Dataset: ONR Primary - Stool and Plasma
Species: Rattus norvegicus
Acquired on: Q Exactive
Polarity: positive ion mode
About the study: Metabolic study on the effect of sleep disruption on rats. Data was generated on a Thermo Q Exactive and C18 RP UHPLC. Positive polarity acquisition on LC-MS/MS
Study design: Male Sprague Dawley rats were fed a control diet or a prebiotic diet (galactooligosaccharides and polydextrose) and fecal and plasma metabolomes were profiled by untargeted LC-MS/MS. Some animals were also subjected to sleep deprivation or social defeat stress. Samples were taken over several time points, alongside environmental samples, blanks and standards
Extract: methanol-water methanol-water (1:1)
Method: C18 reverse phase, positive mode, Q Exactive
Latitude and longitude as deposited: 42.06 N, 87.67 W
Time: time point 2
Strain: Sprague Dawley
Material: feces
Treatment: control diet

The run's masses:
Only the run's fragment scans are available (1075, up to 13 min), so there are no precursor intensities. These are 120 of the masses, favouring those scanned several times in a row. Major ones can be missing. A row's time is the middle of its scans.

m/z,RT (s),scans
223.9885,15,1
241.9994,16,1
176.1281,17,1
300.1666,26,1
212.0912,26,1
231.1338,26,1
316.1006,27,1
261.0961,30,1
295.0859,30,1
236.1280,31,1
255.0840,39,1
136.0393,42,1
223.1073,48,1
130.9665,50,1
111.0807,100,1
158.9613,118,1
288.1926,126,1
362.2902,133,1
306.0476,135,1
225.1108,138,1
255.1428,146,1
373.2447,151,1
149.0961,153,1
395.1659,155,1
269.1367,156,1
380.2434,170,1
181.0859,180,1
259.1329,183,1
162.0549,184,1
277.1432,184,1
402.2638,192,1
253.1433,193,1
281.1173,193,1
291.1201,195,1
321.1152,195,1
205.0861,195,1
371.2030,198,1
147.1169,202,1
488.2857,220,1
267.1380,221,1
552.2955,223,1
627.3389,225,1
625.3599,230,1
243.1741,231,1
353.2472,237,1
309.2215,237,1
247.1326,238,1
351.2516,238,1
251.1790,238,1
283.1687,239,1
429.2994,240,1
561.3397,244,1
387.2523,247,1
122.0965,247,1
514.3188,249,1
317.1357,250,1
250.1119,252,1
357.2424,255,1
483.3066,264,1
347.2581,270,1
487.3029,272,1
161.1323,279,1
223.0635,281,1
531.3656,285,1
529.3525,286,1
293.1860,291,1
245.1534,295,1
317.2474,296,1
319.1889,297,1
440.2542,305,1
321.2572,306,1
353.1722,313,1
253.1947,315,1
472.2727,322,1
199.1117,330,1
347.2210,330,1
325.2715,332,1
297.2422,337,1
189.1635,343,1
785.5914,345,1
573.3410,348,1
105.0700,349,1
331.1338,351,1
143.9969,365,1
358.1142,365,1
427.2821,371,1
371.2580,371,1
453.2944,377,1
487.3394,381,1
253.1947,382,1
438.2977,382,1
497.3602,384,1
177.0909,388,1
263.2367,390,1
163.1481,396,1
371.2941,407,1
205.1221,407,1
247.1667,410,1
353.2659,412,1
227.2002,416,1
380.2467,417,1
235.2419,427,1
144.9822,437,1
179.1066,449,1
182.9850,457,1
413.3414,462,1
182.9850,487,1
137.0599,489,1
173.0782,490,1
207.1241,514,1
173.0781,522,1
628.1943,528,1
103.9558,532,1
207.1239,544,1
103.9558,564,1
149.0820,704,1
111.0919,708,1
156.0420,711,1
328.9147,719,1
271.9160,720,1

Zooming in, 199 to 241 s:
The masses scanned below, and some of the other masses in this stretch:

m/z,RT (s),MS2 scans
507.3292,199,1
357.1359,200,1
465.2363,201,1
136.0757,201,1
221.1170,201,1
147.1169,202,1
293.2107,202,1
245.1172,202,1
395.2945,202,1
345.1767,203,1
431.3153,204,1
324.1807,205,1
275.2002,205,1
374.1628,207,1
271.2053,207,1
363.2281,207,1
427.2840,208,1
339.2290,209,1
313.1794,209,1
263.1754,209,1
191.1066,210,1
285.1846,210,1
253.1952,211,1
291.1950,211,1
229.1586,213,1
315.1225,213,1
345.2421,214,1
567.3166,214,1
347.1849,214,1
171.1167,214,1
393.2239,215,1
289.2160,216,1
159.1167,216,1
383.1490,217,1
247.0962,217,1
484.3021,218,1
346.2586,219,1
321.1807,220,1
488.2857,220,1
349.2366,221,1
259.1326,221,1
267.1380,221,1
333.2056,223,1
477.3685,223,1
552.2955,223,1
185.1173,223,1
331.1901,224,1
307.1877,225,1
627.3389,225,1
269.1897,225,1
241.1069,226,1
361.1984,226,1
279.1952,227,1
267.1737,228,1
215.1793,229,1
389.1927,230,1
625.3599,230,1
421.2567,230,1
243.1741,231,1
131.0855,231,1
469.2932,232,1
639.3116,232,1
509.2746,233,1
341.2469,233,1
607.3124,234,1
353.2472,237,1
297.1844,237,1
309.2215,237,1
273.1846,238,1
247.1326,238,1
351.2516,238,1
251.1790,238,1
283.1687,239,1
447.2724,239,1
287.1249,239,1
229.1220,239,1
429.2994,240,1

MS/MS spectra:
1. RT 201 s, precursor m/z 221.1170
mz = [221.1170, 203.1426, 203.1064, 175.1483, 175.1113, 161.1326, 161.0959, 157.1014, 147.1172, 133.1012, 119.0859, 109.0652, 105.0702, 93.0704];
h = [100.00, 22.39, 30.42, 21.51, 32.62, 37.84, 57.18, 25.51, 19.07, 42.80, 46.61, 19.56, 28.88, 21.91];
Composition C13H17O3+; not identified further. Confidence 1.00.
Peak formulas, by exact mass:
- 93.0704 = C7H9+
- 105.0702 = C8H9+
- 109.0652 = C7H9O+
- 119.0859 = C9H11+
- 133.1012 = C10H13+ (C3H4O3 lost)
- 147.1172 = C11H15+ (C2H2O3 lost)
- 157.1014 = C12H13+ (CH2O2 + H2O lost)
- 161.0959 = C11H13O+ (C2H4O2 lost)
- 175.1113 = C12H15O+ (CH2O2 lost)
- 203.1064 = C13H15O2+ (H2O lost)
- 221.1170 = precursor
Candidates, with the chance of each:
- CC12CCC(=O)C(CCC(=O)O)C1CCC2=O as [M+H-H2O]+ 7%
- CC(=O)C=CC12OC1(C)C=CC(=O)C2(C)C as [M+H]+ 5%
- not listed 88%

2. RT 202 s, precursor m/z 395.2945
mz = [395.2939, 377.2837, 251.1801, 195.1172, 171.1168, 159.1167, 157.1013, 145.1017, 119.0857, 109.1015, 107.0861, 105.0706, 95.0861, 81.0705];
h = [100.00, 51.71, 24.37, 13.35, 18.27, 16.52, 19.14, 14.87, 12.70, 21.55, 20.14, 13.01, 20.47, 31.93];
The ion is best explained as C27H39O2+.
Peak formulas, by exact mass:
- 81.0705 = C6H9+
- 95.0861 = C7H11+
- 105.0706 = C8H9+
- 107.0861 = C8H11+
- 109.1015 = C8H13+
- 119.0857 = C9H11+
- 145.1017 = C11H13+
- 157.1013 = C12H13+
- 159.1167 = C12H15+
- 171.1168 = C13H15+
- 195.1172 = C15H15+
- 251.1801 = C19H23+
- 377.2837 = C27H37O+ (H2O lost)
- 395.2939 = precursor

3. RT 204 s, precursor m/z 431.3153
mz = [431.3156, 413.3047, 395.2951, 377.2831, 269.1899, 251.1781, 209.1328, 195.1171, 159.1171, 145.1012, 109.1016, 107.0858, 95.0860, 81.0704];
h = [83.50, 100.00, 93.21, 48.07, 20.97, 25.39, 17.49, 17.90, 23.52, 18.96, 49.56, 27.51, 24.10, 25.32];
Composition C27H43O4+; not identified further. Confidence 1.00.
Peak formulas, by exact mass:
- 81.0704 = C6H9+
- 95.0860 = C7H11+
- 107.0858 = C8H11+
- 109.1016 = C8H13+
- 145.1012 = C11H13+
- 159.1171 = C12H15+
- 195.1171 = C15H15+
- 209.1328 = C16H17+
- 269.1899 = C19H25O+
- 395.2951 = C27H39O2+ (2 H2O lost)
- 413.3047 = C27H41O3+ (H2O lost)
- 431.3156 = precursor

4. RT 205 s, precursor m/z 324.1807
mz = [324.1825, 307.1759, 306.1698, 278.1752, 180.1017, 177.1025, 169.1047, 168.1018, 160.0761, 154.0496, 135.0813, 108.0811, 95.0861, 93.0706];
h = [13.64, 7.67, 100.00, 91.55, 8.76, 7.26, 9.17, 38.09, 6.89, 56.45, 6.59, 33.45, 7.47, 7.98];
C17H26NO5+; most likely C17H25NO5 as [M+H]+. No structure assigned. Confidence 0.82.
Peak formulas, by exact mass:
- 93.0706 = C7H9+
- 95.0861 = C7H11+
- 108.0811 = C7H10N+
- 135.0813 = C9H11O+
- 154.0496 = C7H8NO3+
- 160.0761 = C10H10NO+
- 168.1018 = C9H14NO2+
- 180.1017 = C10H14NO2+
- 278.1752 = C16H24NO3+ (CH2O2 lost)
- 306.1698 = C17H24NO4+ (H2O lost)
- 324.1825 = precursor

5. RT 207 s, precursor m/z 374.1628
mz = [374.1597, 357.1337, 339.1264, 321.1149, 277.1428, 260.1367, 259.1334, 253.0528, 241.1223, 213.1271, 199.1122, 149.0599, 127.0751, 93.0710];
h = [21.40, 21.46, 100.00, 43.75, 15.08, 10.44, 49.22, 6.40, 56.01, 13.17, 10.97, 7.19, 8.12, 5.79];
C17H28NO6S+; most likely C17H24O6S as [M+NH4]+. No structure assigned. Confidence 0.96.
Peak formulas, by exact mass:
- 93.0710 = C7H9+
- 127.0751 = C7H11O2+
- 149.0599 = C9H9O2+
- 199.1122 = C14H15O+
- 213.1271 = C15H17O+
- 241.1223 = C16H17O2+
- 259.1334 = C16H19O3+
- 339.1264 = C17H23O5S+ (H2O + NH3 lost)
- 374.1597 = precursor

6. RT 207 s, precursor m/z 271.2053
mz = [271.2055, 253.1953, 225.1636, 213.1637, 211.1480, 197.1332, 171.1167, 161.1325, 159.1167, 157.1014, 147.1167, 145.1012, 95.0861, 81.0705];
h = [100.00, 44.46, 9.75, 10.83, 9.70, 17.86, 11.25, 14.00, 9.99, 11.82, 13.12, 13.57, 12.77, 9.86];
Composition C19H27O+; not identified further. Confidence 1.00.
Peak formulas, by exact mass:
- 81.0705 = C6H9+
- 95.0861 = C7H11+
- 145.1012 = C11H13+
- 147.1167 = C11H15+
- 157.1014 = C12H13+
- 159.1167 = C12H15+
- 161.1325 = C12H17+
- 171.1167 = C13H15+
- 197.1332 = C15H17+ (C4H10O lost)
- 211.1480 = C16H19+ (C3H8O lost)
- 213.1637 = C16H21+ (C3H6O lost)
- 225.1636 = C17H21+ (C2H6O lost)
- 253.1953 = C19H25+ (H2O lost)
- 271.2055 = precursor

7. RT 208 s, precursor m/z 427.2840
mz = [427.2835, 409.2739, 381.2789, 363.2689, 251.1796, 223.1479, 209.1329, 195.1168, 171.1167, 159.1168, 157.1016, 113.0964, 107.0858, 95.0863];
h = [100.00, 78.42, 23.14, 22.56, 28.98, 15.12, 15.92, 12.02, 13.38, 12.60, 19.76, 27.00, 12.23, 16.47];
Composition C27H39O4+; not identified further. Confidence 1.00.
Peak formulas, by exact mass:
- 95.0863 = C7H11+
- 107.0858 = C8H11+
- 113.0964 = C7H13O+
- 157.1016 = C12H13+
- 159.1168 = C12H15+
- 171.1167 = C13H15+
- 195.1168 = C15H15+
- 209.1329 = C16H17+
- 223.1479 = C17H19+
- 251.1796 = C19H23+
- 363.2689 = C26H35O+ (CH2O2 + H2O lost)
- 381.2789 = C26H37O2+ (CH2O2 lost)
- 409.2739 = C27H37O3+ (H2O lost)
- 427.2835 = precursor

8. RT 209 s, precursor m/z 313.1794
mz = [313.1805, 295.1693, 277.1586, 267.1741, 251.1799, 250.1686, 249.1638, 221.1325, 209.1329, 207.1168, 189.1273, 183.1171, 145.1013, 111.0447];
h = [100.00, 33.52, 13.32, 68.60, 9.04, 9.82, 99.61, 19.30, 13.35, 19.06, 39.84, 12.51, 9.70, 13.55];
Composition C20H25O3+; not identified further. Confidence 1.00.
Peak formulas, by exact mass:
- 111.0447 = C6H7O2+
- 145.1013 = C11H13+
- 183.1171 = C14H15+
- 189.1273 = C13H17O+
- 207.1168 = C16H15+
- 209.1329 = C16H17+
- 221.1325 = C17H17+ (C3H8O3 lost)
- 249.1638 = C19H21+ (CH2O2 + H2O lost)
- 251.1799 = C19H23+ (CH2O3 lost)
- 267.1741 = C19H23O+ (CH2O2 lost)
- 277.1586 = C20H21O+ (2 H2O lost)
- 295.1693 = C20H23O2+ (H2O lost)
- 313.1805 = precursor

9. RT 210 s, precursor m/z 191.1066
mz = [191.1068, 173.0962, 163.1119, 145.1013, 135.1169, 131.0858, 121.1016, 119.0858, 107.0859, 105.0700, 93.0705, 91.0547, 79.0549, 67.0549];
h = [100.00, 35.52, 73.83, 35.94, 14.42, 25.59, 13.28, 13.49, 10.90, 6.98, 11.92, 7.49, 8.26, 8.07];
Composition C12H15O2+; not identified further. Confidence 1.00.
Peak formulas, by exact mass:
- 67.0549 = C5H7+
- 79.0549 = C6H7+
- 91.0547 = C7H7+
- 93.0705 = C7H9+ (C5H6O2 lost)
- 105.0700 = C8H9+ (C4H6O2 lost)
- 107.0859 = C8H11+ (C4H4O2 lost)
- 119.0858 = C9H11+ (C3H4O2 lost)
- 121.1016 = C9H13+ (C3H2O2 lost)
- 131.0858 = C10H11+ (C2H4O2 lost)
- 135.1169 = C10H15+ (C2O2 lost)
- 145.1013 = C11H13+ (CH2O2 lost)
- 163.1119 = C11H15O+ (CO lost)
- 173.0962 = C12H13O+ (H2O lost)
- 191.1068 = precursor
Candidates, with the chance of each:
- CCC=Cc1oc(O)c2c1CCC=C2 as [M+H]+ 9%
- O=C1CC2CCC(=O)C2CC=CCCO1 as [M+H-H2O]+ 5%
- O=C(O)CCCCCCC1=CC=CC1=O as [M+H-H2O]+ (in silico) 4%
- not listed 82%

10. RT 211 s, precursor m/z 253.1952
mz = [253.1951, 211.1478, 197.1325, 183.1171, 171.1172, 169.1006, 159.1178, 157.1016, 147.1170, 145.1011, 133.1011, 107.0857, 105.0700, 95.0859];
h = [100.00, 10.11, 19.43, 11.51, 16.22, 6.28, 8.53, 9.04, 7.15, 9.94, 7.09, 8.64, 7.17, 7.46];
Composition C19H25+; not identified further. Confidence 1.00.
Peak formulas, by exact mass:
- 95.0859 = C7H11+
- 105.0700 = C8H9+
- 107.0857 = C8H11+
- 133.1011 = C10H13+
- 145.1011 = C11H13+
- 147.1170 = C11H15+
- 157.1016 = C12H13+ (C7H12 lost)
- 159.1178 = C12H15+ (C7H10 lost)
- 169.1006 = C13H13+ (C6H12 lost)
- 171.1172 = C13H15+ (C6H10 lost)
- 183.1171 = C14H15+ (C5H10 lost)
- 197.1325 = C15H17+ (C4H8 lost)
- 211.1478 = C16H19+ (C3H6 lost)
- 253.1951 = precursor

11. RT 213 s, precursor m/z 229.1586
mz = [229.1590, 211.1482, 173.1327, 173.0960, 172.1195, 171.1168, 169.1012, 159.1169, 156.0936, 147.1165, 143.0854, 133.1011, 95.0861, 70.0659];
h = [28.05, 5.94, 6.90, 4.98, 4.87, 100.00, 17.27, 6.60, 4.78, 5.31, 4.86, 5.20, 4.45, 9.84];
Composition C16H21O+; not identified further. Possibly formed in the source. Confidence 0.99.
Peak formulas, by exact mass:
- 95.0861 = C7H11+
- 133.1011 = C10H13+ (C6H8O lost)
- 143.0854 = C11H11+ (C5H10O lost)
- 147.1165 = C11H15+ (C5H6O lost)
- 159.1169 = C12H15+ (C4H6O lost)
- 169.1012 = C13H13+ (C3H8O lost)
- 171.1168 = C13H15+ (C3H6O lost)
- 173.0960 = C12H13O+ (C4H8 lost)
- 173.1327 = C13H17+ (C3H4O lost)
- 211.1482 = C16H19+ (H2O lost)
- 229.1590 = precursor

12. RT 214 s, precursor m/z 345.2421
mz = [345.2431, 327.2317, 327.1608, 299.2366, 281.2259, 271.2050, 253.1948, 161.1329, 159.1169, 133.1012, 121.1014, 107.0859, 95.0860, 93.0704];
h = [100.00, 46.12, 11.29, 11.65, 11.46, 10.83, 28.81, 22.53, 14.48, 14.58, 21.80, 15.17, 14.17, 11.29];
Composition C22H33O3+; not identified further. Confidence 1.00.
Peak formulas, by exact mass:
- 93.0704 = C7H9+
- 95.0860 = C7H11+
- 107.0859 = C8H11+
- 121.1014 = C9H13+
- 133.1012 = C10H13+
- 159.1169 = C12H15+
- 161.1329 = C12H17+
- 253.1948 = C19H25+ (C3H8O3 lost)
- 327.2317 = C22H31O2+ (H2O lost)
- 345.2431 = precursor
Candidates, with the chance of each:
- Dinorhyocholic acid, CC(C(=O)O)C1CCC2C3C(O)C(O)C4CC(O)CCC4(C)C3CCC12C as [M+H-2H2O]+ 17%
- CC1C(=O)OC2CC3C4CCC5CC6OC6CC5(C)C4CCC3(C)C21 as [M+H]+ 9%
- CC1C(=O)OC2CC3C4CCC5CC(O)C(O)CC5(C)C4CCC3(C)C21 as [M+H-H2O]+ 7%
- CC(C(=O)O)C1CCC2C3CC(=O)C45CC4CCC5(C)C3CCC12C as [M+H]+ 4%
- CC1C(=O)OC2CC3C4CCC5CC(=O)CCC5(C)C4CCC3(C)C21 as [M+H]+ 4%
- not listed 59%

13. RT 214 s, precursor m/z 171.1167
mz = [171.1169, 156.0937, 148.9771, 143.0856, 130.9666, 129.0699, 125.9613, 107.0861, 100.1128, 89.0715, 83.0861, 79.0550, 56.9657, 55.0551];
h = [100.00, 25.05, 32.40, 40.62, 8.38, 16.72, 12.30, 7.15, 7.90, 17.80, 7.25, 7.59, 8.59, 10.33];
Composition C13H15+; not identified further. Confidence 0.95.
Peak formulas, by exact mass:
- 55.0551 = C4H7+
- 79.0550 = C6H7+ (C7H8 lost)
- 83.0861 = C6H11+ (C7H4 lost)
- 107.0861 = C8H11+ (C5H4 lost)
- 129.0699 = C10H9+ (C3H6 lost)
- 143.0856 = C11H11+ (C2H4 lost)
- 156.0937 = C12H12+•
- 171.1169 = precursor

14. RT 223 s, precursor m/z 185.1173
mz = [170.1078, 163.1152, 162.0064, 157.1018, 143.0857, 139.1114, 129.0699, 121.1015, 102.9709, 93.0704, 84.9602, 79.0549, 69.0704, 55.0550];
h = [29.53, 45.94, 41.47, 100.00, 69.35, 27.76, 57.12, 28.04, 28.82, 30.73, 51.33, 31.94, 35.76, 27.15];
Composition C10H17O3+; not identified further. A better scan would help confirm this.

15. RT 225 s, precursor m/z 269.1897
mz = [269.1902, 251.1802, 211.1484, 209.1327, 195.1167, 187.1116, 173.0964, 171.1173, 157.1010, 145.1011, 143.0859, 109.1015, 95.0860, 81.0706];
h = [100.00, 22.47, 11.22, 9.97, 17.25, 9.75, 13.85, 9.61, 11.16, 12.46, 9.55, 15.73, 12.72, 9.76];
Composition C19H25O+; not identified further. Confidence 1.00.
Peak formulas, by exact mass:
- 81.0706 = C6H9+
- 95.0860 = C7H11+
- 109.1015 = C8H13+
- 143.0859 = C11H11+
- 145.1011 = C11H13+
- 157.1010 = C12H13+
- 171.1173 = C13H15+ (C6H10O lost)
- 173.0964 = C12H13O+ (C7H12 lost)
- 187.1116 = C13H15O+ (C6H10 lost)
- 195.1167 = C15H15+ (C4H10O lost)
- 209.1327 = C16H17+ (C3H8O lost)
- 211.1484 = C16H19+ (C3H6O lost)
- 251.1802 = C19H23+ (H2O lost)
- 269.1902 = precursor

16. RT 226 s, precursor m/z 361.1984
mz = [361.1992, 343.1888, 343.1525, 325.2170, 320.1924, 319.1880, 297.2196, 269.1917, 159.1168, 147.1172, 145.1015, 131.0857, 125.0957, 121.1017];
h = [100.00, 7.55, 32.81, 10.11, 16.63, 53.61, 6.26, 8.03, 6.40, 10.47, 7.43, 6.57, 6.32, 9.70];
Tentative composition C19H30NaO5+. This ion alone may not settle the call. Confidence 0.89.
Peak formulas, by exact mass:
- 121.1017 = C9H13+
- 125.0957 = C8H13O+
- 131.0857 = C10H11+
- 145.1015 = C11H13+
- 147.1172 = C11H15+
- 159.1168 = C12H15+
- 319.1880 = C17H28NaO4+ (C2H2O lost)
- 343.1888 = C19H28NaO4+ (H2O lost)
- 361.1992 = precursor

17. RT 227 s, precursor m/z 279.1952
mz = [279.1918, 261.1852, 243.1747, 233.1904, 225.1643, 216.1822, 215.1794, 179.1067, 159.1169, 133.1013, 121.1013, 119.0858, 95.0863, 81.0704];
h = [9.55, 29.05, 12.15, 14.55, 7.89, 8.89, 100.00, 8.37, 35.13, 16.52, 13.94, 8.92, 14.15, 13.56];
C17H27O3+; most likely C17H26O3 as [M+H]+. No structure assigned. Confidence 0.75.
Peak formulas, by exact mass:
- 81.0704 = C6H9+
- 95.0863 = C7H11+
- 119.0858 = C9H11+
- 121.1013 = C9H13+
- 133.1013 = C10H13+
- 159.1169 = C12H15+
- 179.1067 = C11H15O2+
- 215.1794 = C16H23+ (CH2O2 + H2O lost)
- 225.1643 = C17H21+ (3 H2O lost)
- 233.1904 = C16H25O+ (CH2O2 lost)
- 243.1747 = C17H23O+ (2 H2O lost)
- 261.1852 = C17H25O2+ (H2O lost)

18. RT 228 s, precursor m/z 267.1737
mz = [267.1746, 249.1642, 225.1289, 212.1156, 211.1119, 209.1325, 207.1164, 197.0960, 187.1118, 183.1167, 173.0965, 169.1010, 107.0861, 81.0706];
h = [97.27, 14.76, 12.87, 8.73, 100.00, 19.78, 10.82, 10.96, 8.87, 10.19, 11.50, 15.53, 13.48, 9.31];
Composition C19H23O+; not identified further. Confidence 0.99.
Peak formulas, by exact mass:
- 81.0706 = C6H9+
- 107.0861 = C8H11+
- 169.1010 = C13H13+ (C6H10O lost)
- 173.0965 = C12H13O+ (C7H10 lost)
- 183.1167 = C14H15+ (C5H8O lost)
- 187.1118 = C13H15O+ (C6H8 lost)
- 197.0960 = C14H13O+ (C5H10 lost)
- 207.1164 = C16H15+ (C3H8O lost)
- 209.1325 = C16H17+ (C3H6O lost)
- 211.1119 = C15H15O+ (C4H8 lost)
- 249.1642 = C19H21+ (H2O lost)
- 267.1746 = precursor

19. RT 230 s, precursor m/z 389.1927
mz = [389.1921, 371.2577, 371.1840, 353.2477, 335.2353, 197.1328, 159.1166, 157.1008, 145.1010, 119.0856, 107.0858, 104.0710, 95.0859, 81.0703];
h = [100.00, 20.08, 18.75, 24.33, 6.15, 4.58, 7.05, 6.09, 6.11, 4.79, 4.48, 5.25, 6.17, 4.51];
C20H30NaO6+; most likely C20H30O6 as [M+Na]+. No structure assigned. Confidence 0.85.
Peak formulas, by exact mass:
- 81.0703 = C6H9+
- 95.0859 = C7H11+
- 107.0858 = C8H11+
- 119.0856 = C9H11+
- 145.1010 = C11H13+
- 157.1008 = C12H13+
- 159.1166 = C12H15+
- 197.1328 = C15H17+
- 371.1840 = C20H28NaO5+ (H2O lost)
- 389.1921 = precursor

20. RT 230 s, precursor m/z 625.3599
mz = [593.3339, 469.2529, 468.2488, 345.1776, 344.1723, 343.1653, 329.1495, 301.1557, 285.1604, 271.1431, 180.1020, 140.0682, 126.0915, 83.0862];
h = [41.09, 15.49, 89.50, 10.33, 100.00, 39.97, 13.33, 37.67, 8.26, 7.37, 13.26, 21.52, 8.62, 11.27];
C34H49N4O7+; most likely C34H48N4O7 as [M+H]+. No structure assigned. Confidence 0.97.
Peak formulas, by exact mass:
- 83.0862 = C6H11+
- 126.0915 = C7H12NO+
- 180.1020 = C10H14NO2+
- 285.1604 = C17H21N2O2+
- 301.1557 = C17H21N2O3+
- 329.1495 = C18H21N2O4+
- 343.1653 = C19H23N2O4+
- 468.2488 = C26H34N3O5+
- 593.3339 = C33H45N4O6+ (CH4O lost)

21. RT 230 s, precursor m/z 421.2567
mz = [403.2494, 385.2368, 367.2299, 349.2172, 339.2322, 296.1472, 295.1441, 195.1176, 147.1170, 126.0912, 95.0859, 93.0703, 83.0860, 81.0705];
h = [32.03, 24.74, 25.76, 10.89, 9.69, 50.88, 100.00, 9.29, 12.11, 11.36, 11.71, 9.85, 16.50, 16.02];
Losses from the precursor: 2 H2O to 385.2368. Fragments with one fitting formula: 147.1170 C11H15+, 126.0912 C7H12NO+, 95.0859 C7H11+, 93.0703 C7H9+, 83.0860 C6H11+, 81.0705 C6H9+. No confident formula. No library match.

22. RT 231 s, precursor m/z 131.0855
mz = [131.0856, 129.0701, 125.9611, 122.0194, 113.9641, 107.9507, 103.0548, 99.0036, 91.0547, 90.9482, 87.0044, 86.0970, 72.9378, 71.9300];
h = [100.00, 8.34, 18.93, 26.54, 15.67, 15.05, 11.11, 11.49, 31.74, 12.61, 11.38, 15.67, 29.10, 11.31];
Losses from the precursor: C2H4 to 103.0548. Fragments with one fitting formula: 129.0701 C10H9+, 103.0548 C8H7+, 91.0547 C7H7+. Commonly read as 91.0547 (benzyl or tropylium), though other structures fit. No confident formula. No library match.

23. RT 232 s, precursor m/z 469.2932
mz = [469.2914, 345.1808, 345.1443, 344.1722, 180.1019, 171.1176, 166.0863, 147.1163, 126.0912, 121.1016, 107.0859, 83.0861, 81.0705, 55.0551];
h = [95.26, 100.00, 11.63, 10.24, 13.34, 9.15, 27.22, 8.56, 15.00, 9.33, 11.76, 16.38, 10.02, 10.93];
Composition C27H42NaO5+; not identified further. This ion alone may not settle the call. Much of the strong signal is not assigned to this ion.

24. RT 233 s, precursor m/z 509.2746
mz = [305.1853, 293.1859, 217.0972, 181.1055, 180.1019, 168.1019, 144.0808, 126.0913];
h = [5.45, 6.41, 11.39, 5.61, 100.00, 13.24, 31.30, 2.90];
Tentative composition C28H37N4O5+. This ion alone may not settle the call. Confidence 0.51.
Peak formulas, by exact mass:
- 144.0808 = C10H10N+
- 168.1019 = C9H14NO2+
- 180.1019 = C10H14NO2+
- 217.0972 = C12H13N2O2+
- 293.1859 = C16H25N2O3+

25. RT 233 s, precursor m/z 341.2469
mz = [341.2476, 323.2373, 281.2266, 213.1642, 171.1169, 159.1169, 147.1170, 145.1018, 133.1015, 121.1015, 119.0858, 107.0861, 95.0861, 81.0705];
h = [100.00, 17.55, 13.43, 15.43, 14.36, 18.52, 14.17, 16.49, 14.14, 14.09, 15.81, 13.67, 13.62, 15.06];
Tentatively Nor-3k, 7a-COOH, CC(CC(=O)O)C1CCC2C3C(O)CC4CC(=O)CCC4(C)C3CCC12C (C23H36O4, [M+H-2H2O]+). Confidence 0.54.
Peak formulas, by exact mass:
- 81.0705 = C6H9+
- 95.0861 = C7H11+
- 107.0861 = C8H11+
- 119.0858 = C9H11+
- 121.1015 = C9H13+
- 133.1015 = C10H13+
- 145.1018 = C11H13+
- 147.1170 = C11H15+
- 159.1169 = C12H15+
- 171.1169 = C13H15+
- 213.1642 = C16H21+
- 281.2266 = C21H29+ (C2H4O2 lost)
- 323.2373 = C23H31O+ (H2O lost)
- 341.2476 = precursor
Candidates for C23H36O4 [M+H-2H2O]+, with the chance of each:
- Nor-3k, 7a-COOH, CC(CC(=O)O)C1CCC2C3C(O)CC4CC(=O)CCC4(C)C3CCC12C 54%
- CC(CC(=O)O)C1CCC2C3CC(O)C4CC(=O)CCC4(C)C3CCC12C 12%
- CC(CC(=O)O)C1CCC2C3C=CC4CC(O)CCC4(C)C3CC(O)C12C 7%
- not listed 27%

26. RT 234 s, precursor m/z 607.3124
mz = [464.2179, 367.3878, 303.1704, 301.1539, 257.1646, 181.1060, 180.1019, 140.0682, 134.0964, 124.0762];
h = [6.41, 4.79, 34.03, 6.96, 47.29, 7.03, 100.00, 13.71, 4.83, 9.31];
C33H43N4O7+; most likely C33H42N4O7 as [M+H]+. No structure assigned. Confidence 0.71.
Peak formulas, by exact mass:
- 124.0762 = C7H10NO+
- 134.0964 = C9H12N+
- 180.1019 = C10H14NO2+
- 257.1646 = C16H21N2O+
- 303.1704 = C17H23N2O3+
- 464.2179 = C26H30N3O5+

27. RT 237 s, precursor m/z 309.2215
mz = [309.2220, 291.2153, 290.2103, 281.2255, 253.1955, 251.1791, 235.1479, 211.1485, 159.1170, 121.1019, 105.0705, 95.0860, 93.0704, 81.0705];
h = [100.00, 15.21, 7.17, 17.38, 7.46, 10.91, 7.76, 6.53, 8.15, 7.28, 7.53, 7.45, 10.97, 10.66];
Composition C22H29O+; not identified further. Confidence 0.97.
Peak formulas, by exact mass:
- 81.0705 = C6H9+
- 93.0704 = C7H9+
- 95.0860 = C7H11+
- 105.0705 = C8H9+
- 121.1019 = C9H13+
- 159.1170 = C12H15+
- 211.1485 = C16H19+ (C6H10O lost)
- 235.1479 = C18H19+ (C4H10O lost)
- 251.1791 = C19H23+ (C3H6O lost)
- 253.1955 = C19H25+ (C3H4O lost)
- 309.2220 = precursor

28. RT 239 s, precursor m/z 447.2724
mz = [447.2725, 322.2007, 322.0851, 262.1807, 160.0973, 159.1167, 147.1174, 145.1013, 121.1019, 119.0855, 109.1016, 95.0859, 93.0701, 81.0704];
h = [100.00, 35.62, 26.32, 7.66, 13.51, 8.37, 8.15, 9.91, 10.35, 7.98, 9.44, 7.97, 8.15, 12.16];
C24H40NaO6+; most likely C24H40O6 as [M+Na]+. No structure assigned. Confidence 0.82.
Peak formulas, by exact mass:
- 81.0704 = C6H9+
- 93.0701 = C7H9+
- 95.0859 = C7H11+
- 109.1016 = C8H13+
- 119.0855 = C9H11+
- 121.1019 = C9H13+
- 145.1013 = C11H13+
- 147.1174 = C11H15+
- 159.1167 = C12H15+
- 447.2725 = precursor
Candidates for C24H40O6 [M+Na]+, with the chance of each:
- CC(CCC(=O)O)C1CCC2C3C(O)C(O)C4CC(O)CCC4(C)C3CC(O)C12C 17%
- CC(CCC(=O)O)C1CCC2C3C(O)C(O)C4CC(O)C(O)CC4(C)C3CCC12C 5%
- 3alpha,5beta,7alpha,23-Tetrahydroxycholan-24-oic Acid, CC(CC(O)C(=O)O)C1CCC2C3C(O)CC4(O)CC(O)CCC4(C)C3CCC12C 3%
- not listed 75%

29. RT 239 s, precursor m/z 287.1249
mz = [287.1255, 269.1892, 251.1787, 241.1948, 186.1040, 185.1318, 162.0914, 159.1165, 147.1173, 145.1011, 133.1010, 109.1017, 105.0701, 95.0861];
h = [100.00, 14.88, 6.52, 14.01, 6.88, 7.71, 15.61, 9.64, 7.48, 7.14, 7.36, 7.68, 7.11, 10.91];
C15H20NaO4+; most likely C15H20O4 as [M+Na]+. No structure assigned. Confidence 0.74.
Peak formulas, by exact mass:
- 95.0861 = C7H11+
- 105.0701 = C8H9+
- 109.1017 = C8H13+
- 133.1010 = C10H13+
- 145.1011 = C11H13+
- 147.1173 = C11H15+
- 159.1165 = C12H15+
- 186.1040 = C13H14O+•
- 287.1255 = precursor

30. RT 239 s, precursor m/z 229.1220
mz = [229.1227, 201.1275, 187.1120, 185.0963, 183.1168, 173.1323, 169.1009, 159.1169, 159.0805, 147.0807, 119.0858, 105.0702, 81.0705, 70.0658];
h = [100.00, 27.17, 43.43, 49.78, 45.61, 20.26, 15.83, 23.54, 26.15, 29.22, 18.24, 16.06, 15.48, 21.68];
Losses from the precursor: CO to 201.1275, C2H2O to 187.1120, CH2O2 to 183.1168, C2H4O2 to 169.1009. Fragments with one fitting formula: 159.1169 C12H15+, 119.0858 C9H11+, 105.0702 C8H9+, 81.0705 C6H9+. No confident formula. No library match.

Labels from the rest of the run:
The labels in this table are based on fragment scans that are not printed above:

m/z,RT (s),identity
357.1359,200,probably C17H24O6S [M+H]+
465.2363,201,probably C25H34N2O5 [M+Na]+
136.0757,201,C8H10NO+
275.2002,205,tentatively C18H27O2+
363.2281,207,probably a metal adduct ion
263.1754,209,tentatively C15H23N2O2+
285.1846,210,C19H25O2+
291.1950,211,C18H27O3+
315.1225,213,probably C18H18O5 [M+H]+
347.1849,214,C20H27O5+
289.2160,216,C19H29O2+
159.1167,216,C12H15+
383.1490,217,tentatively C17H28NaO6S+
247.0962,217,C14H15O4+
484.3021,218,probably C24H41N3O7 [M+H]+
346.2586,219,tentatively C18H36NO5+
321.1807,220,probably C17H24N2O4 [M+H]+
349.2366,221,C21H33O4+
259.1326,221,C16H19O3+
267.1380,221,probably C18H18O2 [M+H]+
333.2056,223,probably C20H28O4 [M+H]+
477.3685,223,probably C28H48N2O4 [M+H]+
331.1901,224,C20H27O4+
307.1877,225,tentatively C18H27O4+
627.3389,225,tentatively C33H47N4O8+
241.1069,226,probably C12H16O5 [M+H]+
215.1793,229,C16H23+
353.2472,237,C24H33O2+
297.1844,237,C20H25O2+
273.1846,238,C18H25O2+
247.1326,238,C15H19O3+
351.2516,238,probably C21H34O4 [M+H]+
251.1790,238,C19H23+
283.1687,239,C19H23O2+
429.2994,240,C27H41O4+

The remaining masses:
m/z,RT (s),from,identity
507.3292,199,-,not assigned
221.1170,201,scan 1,C13H17O3+
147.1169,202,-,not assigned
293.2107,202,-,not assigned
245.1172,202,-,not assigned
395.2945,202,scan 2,C27H39O2+
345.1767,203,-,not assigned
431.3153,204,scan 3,C27H43O4+
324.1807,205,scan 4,probably C17H25NO5 [M+H]+
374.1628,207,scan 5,probably C17H24O6S [M+NH4]+
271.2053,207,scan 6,C19H27O+
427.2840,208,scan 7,C27H39O4+
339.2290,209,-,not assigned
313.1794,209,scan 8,C20H25O3+
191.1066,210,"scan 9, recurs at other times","C12H15O2+ (perhaps background, or a peak's tail)"
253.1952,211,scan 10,C19H25+
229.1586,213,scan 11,C16H21O+
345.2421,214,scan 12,C22H33O3+
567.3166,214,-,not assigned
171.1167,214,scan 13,C13H15+
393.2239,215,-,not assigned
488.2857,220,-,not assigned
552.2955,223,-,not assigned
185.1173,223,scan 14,probably C10H17O3+
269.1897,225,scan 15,C19H25O+
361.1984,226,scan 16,tentatively C19H30NaO5+
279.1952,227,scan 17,probably C17H26O3 [M+H]+
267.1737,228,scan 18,C19H23O+
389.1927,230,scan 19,probably C20H30O6 [M+Na]+
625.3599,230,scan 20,probably C34H48N4O7 [M+H]+
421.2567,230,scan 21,not assigned
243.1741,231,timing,probably [M+H-2H2O]+ of the molecule that gives 279.1952 (C17H26O3)
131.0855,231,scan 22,not assigned
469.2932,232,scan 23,probably C27H42NaO5+ (the spectrum may be mixed)
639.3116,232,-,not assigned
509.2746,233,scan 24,tentatively C28H37N4O5+
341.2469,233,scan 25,"tentatively Nor-3k, 7a-COOH, C23H36O4 [M+H-2H2O]+"
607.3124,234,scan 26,probably C33H42N4O7 [M+H]+
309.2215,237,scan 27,C22H29O+
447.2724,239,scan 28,probably C24H40O6 [M+Na]+
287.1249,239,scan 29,probably C15H20O4 [M+Na]+
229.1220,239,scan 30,not assigned

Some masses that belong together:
- At 227 s, 2 masses probably come from one molecule, C17H26O3: 279.1952 [M+H]+ and 243.1741 [M+H-2H2O]+.